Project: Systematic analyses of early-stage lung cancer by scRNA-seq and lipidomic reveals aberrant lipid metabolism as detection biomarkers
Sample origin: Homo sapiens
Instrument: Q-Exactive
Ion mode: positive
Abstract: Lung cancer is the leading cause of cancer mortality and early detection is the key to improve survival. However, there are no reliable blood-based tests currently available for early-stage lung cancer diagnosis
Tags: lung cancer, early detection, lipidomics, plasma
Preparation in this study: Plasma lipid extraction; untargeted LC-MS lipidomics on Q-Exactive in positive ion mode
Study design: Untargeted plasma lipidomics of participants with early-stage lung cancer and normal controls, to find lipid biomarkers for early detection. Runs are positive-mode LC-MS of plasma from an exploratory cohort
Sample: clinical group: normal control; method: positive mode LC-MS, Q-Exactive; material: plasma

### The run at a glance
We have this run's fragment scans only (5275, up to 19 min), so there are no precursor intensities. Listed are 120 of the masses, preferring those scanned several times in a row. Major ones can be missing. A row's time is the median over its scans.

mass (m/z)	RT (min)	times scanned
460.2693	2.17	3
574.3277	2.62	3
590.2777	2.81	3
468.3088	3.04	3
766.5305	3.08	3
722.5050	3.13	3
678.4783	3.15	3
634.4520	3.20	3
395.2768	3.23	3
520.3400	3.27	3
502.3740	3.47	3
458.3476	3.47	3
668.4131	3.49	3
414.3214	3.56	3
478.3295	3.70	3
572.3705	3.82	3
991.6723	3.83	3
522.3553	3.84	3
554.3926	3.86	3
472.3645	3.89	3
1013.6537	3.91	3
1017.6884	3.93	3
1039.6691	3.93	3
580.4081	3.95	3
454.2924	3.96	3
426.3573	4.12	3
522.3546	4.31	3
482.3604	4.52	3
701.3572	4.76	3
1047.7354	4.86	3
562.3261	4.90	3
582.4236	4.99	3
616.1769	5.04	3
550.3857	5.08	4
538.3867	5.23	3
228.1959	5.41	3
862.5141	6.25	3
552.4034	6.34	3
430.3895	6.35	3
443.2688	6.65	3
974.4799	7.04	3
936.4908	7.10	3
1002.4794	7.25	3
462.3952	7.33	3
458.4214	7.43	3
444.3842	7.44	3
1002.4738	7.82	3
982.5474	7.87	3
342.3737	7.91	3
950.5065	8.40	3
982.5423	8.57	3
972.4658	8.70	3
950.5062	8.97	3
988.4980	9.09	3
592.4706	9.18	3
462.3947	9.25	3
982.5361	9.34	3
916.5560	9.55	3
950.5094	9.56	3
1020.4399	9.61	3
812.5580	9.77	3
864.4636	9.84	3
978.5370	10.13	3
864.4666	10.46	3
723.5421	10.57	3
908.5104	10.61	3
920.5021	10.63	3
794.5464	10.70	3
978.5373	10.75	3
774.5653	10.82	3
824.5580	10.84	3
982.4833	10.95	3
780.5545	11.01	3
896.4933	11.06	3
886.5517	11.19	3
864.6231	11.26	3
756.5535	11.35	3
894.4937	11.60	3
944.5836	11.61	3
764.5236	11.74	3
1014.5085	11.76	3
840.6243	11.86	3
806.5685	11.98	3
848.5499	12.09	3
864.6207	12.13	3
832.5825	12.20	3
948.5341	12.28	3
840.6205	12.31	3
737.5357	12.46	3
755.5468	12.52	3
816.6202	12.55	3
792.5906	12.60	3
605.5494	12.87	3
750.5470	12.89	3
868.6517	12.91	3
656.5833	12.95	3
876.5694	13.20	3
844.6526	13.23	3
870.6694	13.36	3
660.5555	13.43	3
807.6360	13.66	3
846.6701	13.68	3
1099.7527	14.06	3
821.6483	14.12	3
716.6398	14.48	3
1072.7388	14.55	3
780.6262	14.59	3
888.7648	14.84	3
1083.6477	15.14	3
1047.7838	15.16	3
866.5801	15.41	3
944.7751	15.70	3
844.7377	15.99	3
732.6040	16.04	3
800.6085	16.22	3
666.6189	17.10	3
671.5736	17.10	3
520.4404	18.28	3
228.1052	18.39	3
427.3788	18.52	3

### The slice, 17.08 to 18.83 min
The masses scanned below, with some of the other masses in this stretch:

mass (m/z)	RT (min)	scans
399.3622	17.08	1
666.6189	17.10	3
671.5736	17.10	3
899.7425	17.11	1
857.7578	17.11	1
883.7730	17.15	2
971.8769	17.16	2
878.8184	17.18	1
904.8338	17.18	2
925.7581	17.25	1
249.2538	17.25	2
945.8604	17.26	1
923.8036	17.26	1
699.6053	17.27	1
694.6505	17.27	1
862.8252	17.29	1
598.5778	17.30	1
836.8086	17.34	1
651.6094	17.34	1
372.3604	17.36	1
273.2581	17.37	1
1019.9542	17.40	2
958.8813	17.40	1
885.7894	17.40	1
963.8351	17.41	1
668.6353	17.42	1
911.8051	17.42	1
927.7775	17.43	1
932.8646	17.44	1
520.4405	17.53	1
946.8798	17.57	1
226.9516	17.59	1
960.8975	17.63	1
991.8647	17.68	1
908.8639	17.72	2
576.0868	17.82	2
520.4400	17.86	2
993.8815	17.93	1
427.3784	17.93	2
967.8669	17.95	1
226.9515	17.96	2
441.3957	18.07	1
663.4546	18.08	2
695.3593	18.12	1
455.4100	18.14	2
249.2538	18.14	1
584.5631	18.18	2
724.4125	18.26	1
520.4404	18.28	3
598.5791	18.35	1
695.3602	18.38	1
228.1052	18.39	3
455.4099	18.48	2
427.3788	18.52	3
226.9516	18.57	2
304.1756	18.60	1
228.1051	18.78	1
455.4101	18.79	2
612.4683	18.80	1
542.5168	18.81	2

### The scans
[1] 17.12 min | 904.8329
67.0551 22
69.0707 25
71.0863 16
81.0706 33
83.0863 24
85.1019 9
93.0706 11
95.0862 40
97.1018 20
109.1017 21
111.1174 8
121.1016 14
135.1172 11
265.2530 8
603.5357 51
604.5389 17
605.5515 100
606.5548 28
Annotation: Level 3: TG 54:2 | C57H106O6 | [M+NH4]+.
Peaks:
605.5515 C39H73O4+
603.5357 C39H71O4+
265.2530 C18H33O+
135.1172 C10H15+
121.1016 C9H13+
111.1174 C8H15+
109.1017 C8H13+
97.1018 C7H13+
95.0862 C7H11+
93.0706 C7H9+
85.1019 C6H13+
83.0863 C6H11+
81.0706 C6H9+
71.0863 C5H11+
69.0707 C5H9+
67.0551 C5H7+

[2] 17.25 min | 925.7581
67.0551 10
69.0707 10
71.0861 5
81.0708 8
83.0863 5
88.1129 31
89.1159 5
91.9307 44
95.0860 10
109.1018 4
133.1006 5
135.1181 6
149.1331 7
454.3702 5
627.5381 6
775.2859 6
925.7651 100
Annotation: Elutes with scan 1, and the two masses fit one molecule, C57H106O6, as [M+NH4]+ there and [M+K]+ here. So this ion is probably C57H106KO6+.

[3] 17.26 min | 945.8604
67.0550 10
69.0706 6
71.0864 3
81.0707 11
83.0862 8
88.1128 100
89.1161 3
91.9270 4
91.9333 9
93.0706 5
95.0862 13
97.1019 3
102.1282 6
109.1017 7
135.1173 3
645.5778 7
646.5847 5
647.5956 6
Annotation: Best ion formula, uncertain: C60H114NO6+. (p = 0.88) Likely class: Glycerolipids. The selected precursor is its M+1 isotope peak.

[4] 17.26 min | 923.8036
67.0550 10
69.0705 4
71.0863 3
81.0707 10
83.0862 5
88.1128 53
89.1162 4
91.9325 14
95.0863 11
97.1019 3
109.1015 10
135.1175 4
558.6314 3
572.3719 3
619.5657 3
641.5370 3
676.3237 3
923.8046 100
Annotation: Best ion formula, uncertain: C58H108NaO6+. A better scan would help confirm this.

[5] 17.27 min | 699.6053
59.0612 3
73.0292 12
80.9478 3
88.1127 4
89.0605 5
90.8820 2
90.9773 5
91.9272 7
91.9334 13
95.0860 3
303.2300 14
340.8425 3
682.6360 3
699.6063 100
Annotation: [M+Na]+ of C47H80O2; a weak lead is SE 29:1/18:2, CCCCCC=CCC=CCCCCCCCC(=O)OC1CCC2(C)C(=CCC3C2CCC2(C)C(C(C)CCC(CC)C(C)C)CCC32)C1 or something close to it.

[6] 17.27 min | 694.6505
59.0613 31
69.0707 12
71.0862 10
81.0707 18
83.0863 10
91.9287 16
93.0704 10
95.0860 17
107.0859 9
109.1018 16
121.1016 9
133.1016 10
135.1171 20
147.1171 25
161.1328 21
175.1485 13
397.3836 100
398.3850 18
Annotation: Comes out with scan 5, and together they fit one molecule, C47H80O2, as [M+Na]+ there and [M+NH4]+ here. [M+NH4]+ of C47H80O2; probably SE 29:1/18:2, CCCCCC=CCC=CCCCCCCCC(=O)OC1CCC2(C)C(=CCC3C2CCC2(C)C(C(C)CCC(CC)C(C)C)CCC32)C1 or a near isomer. (p = 0.83). Likely class: Steroids and steroid derivatives.
Ranked candidates for C47H80O2 [M+NH4]+:
SE 29:1/18:2, CCCCCC=CCC=CCCCCCCCC(=O)OC1CCC2(C)C(=CCC3C2CCC2(C)C(C(C)CCC(CC)C(C)C)CCC32)C1 (0.46)
CCCCCCCCCC=CC=CCCCCCC(=O)OC1CCC2(C)C(=CCC3C2CCC2(C)C(C(C)CCC(C)C(C)C)CCC32)C1 (0.07)
not listed (0.47)
Peaks:
397.3836 C29H49+
175.1485 C13H19+
161.1328 C12H17+
147.1171 C11H15+
135.1171 C10H15+
133.1016 C10H13+
121.1016 C9H13+
109.1018 C8H13+
107.0859 C8H11+
95.0860 C7H11+
93.0704 C7H9+
83.0863 C6H11+
81.0707 C6H9+
71.0862 C5H11+
69.0707 C5H9+

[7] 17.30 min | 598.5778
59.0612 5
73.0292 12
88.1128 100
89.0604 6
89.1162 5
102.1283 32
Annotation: Best ion formula, uncertain: C37H76NO4+. (p = 0.62).
Peaks:
73.0292 C3H5O2+

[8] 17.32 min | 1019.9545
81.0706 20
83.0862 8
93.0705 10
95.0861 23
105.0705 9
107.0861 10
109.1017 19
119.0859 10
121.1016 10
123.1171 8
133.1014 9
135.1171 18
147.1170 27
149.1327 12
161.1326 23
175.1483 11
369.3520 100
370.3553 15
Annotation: [M+H]+ of C72H122O2; a weak lead is CC(C)CCCC(C)C1CCC2C3CC=C4CC(CCCCCCCCC=CCCCCCCCC(=O)OC5CCC6(C)C(=CCC7C6CCC6(C)C(C(C)CCCC(C)C)CCC76)C5)CCC4(C)C3CCC12C or something close to it. A better scan would help confirm this. (p = 0.60).
Peaks:
369.3520 C27H45+
175.1483 C13H19+
161.1326 C12H17+
149.1327 C11H17+
147.1170 C11H15+
135.1171 C10H15+
133.1014 C10H13+
123.1171 C9H15+
121.1016 C9H13+
119.0859 C9H11+
109.1017 C8H13+
107.0861 C8H11+
105.0705 C8H9+
95.0861 C7H11+
93.0705 C7H9+
83.0862 C6H11+
81.0706 C6H9+

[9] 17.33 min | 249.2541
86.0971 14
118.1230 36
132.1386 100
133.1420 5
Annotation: By mass alone: 132.1386 C7H18NO+, 118.1230 C6H16NO+.

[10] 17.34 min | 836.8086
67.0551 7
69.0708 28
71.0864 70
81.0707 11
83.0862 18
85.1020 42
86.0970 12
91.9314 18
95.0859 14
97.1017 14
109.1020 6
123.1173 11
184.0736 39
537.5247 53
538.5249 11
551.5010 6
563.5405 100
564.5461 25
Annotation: By mass alone: 123.1173 C9H15+, 109.1020 C8H13+, 97.1017 C7H13+, 95.0859 C7H11+, 86.0970 C5H12N+, 85.1020 C6H13+, 83.0862 C6H11+, 81.0707 C6H9+, 71.0864 C5H11+, 69.0708 C5H9+, 67.0551 C5H7+.

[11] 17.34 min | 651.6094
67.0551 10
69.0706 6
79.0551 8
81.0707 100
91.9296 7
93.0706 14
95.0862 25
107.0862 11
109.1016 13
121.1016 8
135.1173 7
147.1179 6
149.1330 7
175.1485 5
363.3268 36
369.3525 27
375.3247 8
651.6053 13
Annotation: A weak lead: CE 18:1, C45H78O2, [M+H]+. (p = 0.59).
Peaks:
651.6053 precursor
369.3525 C27H45+
363.3268 C24H43O2+
175.1485 C13H19+
149.1330 C11H17+
147.1179 C11H15+
135.1173 C10H15+
121.1016 C9H13+
109.1016 C8H13+
107.0862 C8H11+
95.0862 C7H11+
93.0706 C7H9+
81.0707 C6H9+
79.0551 C6H7+
69.0706 C5H9+
67.0551 C5H7+

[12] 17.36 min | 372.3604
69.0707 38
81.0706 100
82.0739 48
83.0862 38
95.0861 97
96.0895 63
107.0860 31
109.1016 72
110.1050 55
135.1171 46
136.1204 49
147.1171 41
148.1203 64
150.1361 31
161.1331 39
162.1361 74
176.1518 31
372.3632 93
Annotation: By mass alone: 161.1331 C12H17+, 109.1016 C8H13+, 107.0860 C8H11+, 95.0861 C7H11+, 83.0862 C6H11+, 81.0706 C6H9+, 69.0707 C5H9+.

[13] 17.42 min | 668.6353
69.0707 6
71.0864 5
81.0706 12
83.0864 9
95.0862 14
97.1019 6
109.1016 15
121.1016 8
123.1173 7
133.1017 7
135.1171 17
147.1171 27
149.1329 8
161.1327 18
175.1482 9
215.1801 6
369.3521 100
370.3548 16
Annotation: Appears at about the same time as scan 11, and the two masses fit one molecule, C45H78O2, as [M+H]+ there and [M+NH4]+ here. Lipid: CE 18:1 (C45H78O2, [M+NH4]+).
Peaks:
369.3521 C27H45+
215.1801 C16H23+
175.1482 C13H19+
161.1327 C12H17+
149.1329 C11H17+
147.1171 C11H15+
135.1171 C10H15+
133.1017 C10H13+
123.1173 C9H15+
121.1016 C9H13+
109.1016 C8H13+
97.1019 C7H13+
95.0862 C7H11+
83.0864 C6H11+
81.0706 C6H9+
71.0864 C5H11+
69.0707 C5H9+

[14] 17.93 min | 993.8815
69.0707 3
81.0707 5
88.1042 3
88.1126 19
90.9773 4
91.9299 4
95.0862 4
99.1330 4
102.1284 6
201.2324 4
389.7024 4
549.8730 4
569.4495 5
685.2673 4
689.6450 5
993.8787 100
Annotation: Ion formula C63H118NaO6+; adduct and structure open. This ion alone may not settle the call.

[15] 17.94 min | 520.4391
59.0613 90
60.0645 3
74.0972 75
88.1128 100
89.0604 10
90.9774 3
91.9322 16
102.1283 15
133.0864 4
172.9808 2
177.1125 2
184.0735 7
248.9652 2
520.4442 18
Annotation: By mass alone: 102.1283 C6H16N+, 89.0604 C4H9O2+, 88.1128 C5H14N+, 74.0972 C4H12N+, 59.0613 C2H7N2+.

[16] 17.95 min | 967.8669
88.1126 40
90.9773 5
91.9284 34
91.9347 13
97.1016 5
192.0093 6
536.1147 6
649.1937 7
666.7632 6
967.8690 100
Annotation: Best ion formula, uncertain: C58H115N2O8+. A better scan would help confirm this.

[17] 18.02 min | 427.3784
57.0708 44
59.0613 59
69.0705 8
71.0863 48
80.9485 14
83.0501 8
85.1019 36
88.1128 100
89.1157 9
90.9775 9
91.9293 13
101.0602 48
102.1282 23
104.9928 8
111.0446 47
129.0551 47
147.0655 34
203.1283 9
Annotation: Best ion formula, uncertain: C26H51O4+. A better scan would help confirm this. (p = 0.86).
Ranked candidates for C26H50O4 [M+H]+:
bis(8-methylnonyl) hexanedioate, CC(C)CCCCCCCOC(=O)CCCCC(=O)OCCCCCCCC(C)C (0.10)
didecyl hexanedioate, CCCCCCCCCCOC(=O)CCCCC(=O)OCCCCCCCCCC (0.04)
bis(2-propylheptyl) hexanedioate, CCCCCC(CCC)COC(=O)CCCCC(=O)OCC(CCC)CCCCC (0.03)
not listed (0.83)
Peaks:
203.1283 C10H19O4+
147.0655 C6H11O4+
129.0551 C6H9O3+
111.0446 C6H7O2+
101.0602 C5H9O2+
85.1019 C6H13+
83.0501 C5H7O+
71.0863 C5H11+
69.0705 C5H9+
57.0708 C4H9+

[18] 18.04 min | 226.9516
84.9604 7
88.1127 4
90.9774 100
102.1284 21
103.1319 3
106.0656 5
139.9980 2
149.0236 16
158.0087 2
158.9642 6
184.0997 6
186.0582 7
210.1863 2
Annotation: Likely salt cluster ion. (p = 0.97)

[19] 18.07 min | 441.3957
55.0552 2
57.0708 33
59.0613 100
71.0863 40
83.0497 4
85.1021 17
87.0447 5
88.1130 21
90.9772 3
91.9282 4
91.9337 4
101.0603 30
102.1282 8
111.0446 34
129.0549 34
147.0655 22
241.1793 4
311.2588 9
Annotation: Likely formula C27H52O4 ([M+H]+, ion C27H53O4+). (p = 0.90). Likely class: Fatty Acyls.
Ranked candidates for C27H52O4 [M+H]+:
CCCCCCCCCCCCCOC(=O)CCCCC(=O)OCCCCCCCC (in silico) (0.14)
not listed (0.86)
Peaks:
311.2588 C19H35O3+
147.0655 C6H11O4+
129.0549 C6H9O3+
111.0446 C6H7O2+
101.0603 C5H9O2+
87.0447 C4H7O2+
85.1021 C6H13+
83.0497 C5H7O+
71.0863 C5H11+
57.0708 C4H9+

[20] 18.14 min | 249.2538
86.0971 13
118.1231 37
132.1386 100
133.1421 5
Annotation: By mass alone: 132.1386 C7H18NO+, 118.1231 C6H16NO+.

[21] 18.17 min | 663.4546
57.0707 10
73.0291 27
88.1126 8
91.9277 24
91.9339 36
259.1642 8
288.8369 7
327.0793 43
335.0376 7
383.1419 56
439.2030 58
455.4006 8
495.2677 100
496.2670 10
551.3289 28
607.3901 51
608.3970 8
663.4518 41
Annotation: [M+H]+ of C42H63O4P; probably Tris(2,4-di-tert-butylphenyl)phosphate, CC(C)(C)c1ccc(OP(=O)(Oc2ccc(C(C)(C)C)cc2C(C)(C)C)Oc2ccc(C(C)(C)C)cc2C(C)(C)C)c(C(C)(C)C)c1 or a near isomer. (p = 0.75). Likely class: Organic phosphoric acids and derivatives.
Ranked candidates for C42H63O4P [M+H]+:
Tris(2,4-di-tert-butylphenyl)phosphate, CC(C)(C)c1ccc(OP(=O)(Oc2ccc(C(C)(C)C)cc2C(C)(C)C)Oc2ccc(C(C)(C)C)cc2C(C)(C)C)c(C(C)(C)C)c1 (0.43)
not listed (0.57)
Peaks:
663.4518 precursor
607.3901 C38H56O4P+ loss of C4H8
551.3289 C34H48O4P+
495.2677 C30H40O4P+
439.2030 C26H32O4P+
383.1419 C22H24O4P+
327.0793 C18H16O4P+
57.0707 C4H9+

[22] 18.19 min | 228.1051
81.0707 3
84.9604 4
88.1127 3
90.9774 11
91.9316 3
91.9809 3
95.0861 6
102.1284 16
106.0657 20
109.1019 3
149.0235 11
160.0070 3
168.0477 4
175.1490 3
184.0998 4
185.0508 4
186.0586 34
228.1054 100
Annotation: Best ion formula, uncertain: C11H18NO2S+. The call may need more than this one scan. (p = 0.79).
Peaks:
228.1054 precursor
186.0586 C8H12NO2S+ loss of C3H6
185.0508 C8H11NO2S+•
168.0477 C8H10NOS+ loss of C3H8O
109.1019 C8H13+
106.0657 C7H8N+
95.0861 C7H11+
88.1127 C5H14N+
81.0707 C6H9+

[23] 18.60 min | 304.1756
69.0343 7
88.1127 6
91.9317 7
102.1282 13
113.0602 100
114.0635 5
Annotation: Tentatively C=C(C)C(=O)OCCOCCOCCOC(=O)C(=C)C (C14H22O6, [M+NH4]+). (p = 0.50). Likely class: Carboxylic acids and derivatives.
Ranked candidates for C14H22O6 [M+NH4]+:
C=C(C)C(=O)OCCOCCOCCOC(=O)C(=C)C (0.50)
not listed (0.50)
Peaks:
113.0602 C6H9O2+
69.0343 C4H5O+

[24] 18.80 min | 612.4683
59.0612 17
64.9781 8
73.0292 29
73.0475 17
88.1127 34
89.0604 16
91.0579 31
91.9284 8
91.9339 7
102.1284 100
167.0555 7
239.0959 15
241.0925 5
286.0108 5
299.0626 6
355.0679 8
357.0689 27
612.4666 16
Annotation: By mass alone: 102.1284 C6H16N+, 89.0604 C4H9O2+, 88.1127 C5H14N+, 73.0292 C3H5O2+, 59.0612 C2H7N2+.

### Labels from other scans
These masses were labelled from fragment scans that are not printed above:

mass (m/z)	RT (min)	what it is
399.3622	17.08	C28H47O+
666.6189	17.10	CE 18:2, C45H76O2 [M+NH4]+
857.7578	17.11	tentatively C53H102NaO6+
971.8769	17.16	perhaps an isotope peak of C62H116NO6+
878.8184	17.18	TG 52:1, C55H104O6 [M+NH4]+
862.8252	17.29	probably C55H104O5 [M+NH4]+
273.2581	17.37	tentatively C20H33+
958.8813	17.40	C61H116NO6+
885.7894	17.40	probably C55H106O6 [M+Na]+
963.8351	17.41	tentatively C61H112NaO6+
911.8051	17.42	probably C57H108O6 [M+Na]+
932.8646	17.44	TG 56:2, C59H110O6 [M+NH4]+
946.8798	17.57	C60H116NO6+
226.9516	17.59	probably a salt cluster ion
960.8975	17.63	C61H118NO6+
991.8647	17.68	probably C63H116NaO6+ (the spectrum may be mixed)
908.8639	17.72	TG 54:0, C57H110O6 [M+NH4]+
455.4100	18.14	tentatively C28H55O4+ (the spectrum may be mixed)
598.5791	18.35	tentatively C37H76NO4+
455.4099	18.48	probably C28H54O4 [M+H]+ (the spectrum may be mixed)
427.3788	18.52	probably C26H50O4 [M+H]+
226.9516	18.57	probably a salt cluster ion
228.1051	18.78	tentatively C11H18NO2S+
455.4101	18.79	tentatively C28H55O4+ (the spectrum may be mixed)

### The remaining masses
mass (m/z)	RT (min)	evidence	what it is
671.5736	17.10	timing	probably [M+Na]+ of the molecule that gives 666.6189 (CE 18:2)
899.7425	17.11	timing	probably [M+K]+ of the molecule that gives 878.8184 (TG 52:1)
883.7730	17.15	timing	probably [M+Na]+ of the molecule that gives 878.8184 (TG 52:1)
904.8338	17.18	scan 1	TG 54:2, C57H106O6 [M+NH4]+
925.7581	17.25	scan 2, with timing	probably [M+K]+ of the molecule that gives 904.8338 (TG 54:2)
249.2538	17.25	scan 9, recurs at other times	unknown (perhaps background, or a peak's tail)
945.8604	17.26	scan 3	perhaps an isotope peak of C60H114NO6+
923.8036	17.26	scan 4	tentatively C58H108NaO6+
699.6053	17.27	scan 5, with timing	probably [M+Na]+ of the molecule that gives 694.6505 (likely SE 29:1/18:2 or an isomer)
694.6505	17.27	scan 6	likely SE 29:1/18:2 or an isomer, C47H80O2 [M+NH4]+
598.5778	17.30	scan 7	tentatively C37H76NO4+
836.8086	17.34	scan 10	unknown
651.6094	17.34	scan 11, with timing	probably [M+H]+ of the molecule that gives 668.6353 (CE 18:1)
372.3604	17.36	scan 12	unknown
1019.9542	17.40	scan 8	tentatively CC(C)CCCC(C)C1CCC2C3CC=C4CC(CCCCCCCCC=CCCCCCCCC(=O)OC5CCC6(C)C(=CCC7C6CCC6(C)C(C(C)CCCC(C)C)CCC76)C5)CCC4(C)C3CCC12C or an isomer, C72H122O2 [M+H]+
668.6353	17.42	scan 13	CE 18:1, C45H78O2 [M+NH4]+
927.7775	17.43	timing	probably [M+K]+ of the molecule that gives 911.8051 (C57H108O6)
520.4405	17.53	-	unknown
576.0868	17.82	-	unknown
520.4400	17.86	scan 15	unknown
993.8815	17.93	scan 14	probably C63H118NaO6+
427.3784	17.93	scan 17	tentatively C26H51O4+
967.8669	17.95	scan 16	tentatively C58H115N2O8+
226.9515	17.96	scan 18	probably a salt cluster ion
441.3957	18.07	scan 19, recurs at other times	probably C27H52O4 [M+H]+ (perhaps background, or a peak's tail)
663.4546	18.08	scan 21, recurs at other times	likely Tris(2,4-di-tert-butylphenyl)phosphate or an isomer, C42H63O4P [M+H]+, usually a lab contaminant (perhaps background, or a peak's tail)
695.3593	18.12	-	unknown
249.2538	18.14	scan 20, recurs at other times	unknown (perhaps background, or a peak's tail)
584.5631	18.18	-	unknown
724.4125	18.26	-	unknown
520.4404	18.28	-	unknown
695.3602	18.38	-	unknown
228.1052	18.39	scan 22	tentatively C11H18NO2S+
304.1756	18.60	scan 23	tentatively C=C(C)C(=O)OCCOCCOCCOC(=O)C(=C)C, C14H22O6 [M+NH4]+, usually a lab contaminant
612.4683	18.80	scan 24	unknown
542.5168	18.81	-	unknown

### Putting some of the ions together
- At 17.10 min, 2 masses probably come from one molecule, CE 18:2 (C45H76O2): 666.6189 [M+NH4]+ and 671.5736 [M+Na]+.
- At 17.18 min, 3 masses probably come from one molecule, TG 52:1 (C55H104O6): 878.8184 [M+NH4]+, 883.7730 [M+Na]+ and 899.7425 [M+K]+.
- At 17.18 min, 2 masses probably come from one molecule, TG 54:2 (C57H106O6): 904.8338 [M+NH4]+ and 925.7581 [M+K]+.
- At 17.27 min, 2 masses probably come from one molecule, likely SE 29:1/18:2 or an isomer (C47H80O2): 694.6505 [M+NH4]+ and 699.6053 [M+Na]+.
- At 17.42 min, 2 masses probably come from one molecule, CE 18:1 (C45H78O2): 668.6353 [M+NH4]+ and 651.6094 [M+H]+.
- At 17.42 min, 2 masses probably come from one molecule, C57H108O6: 911.8051 [M+Na]+ and 927.7775 [M+K]+.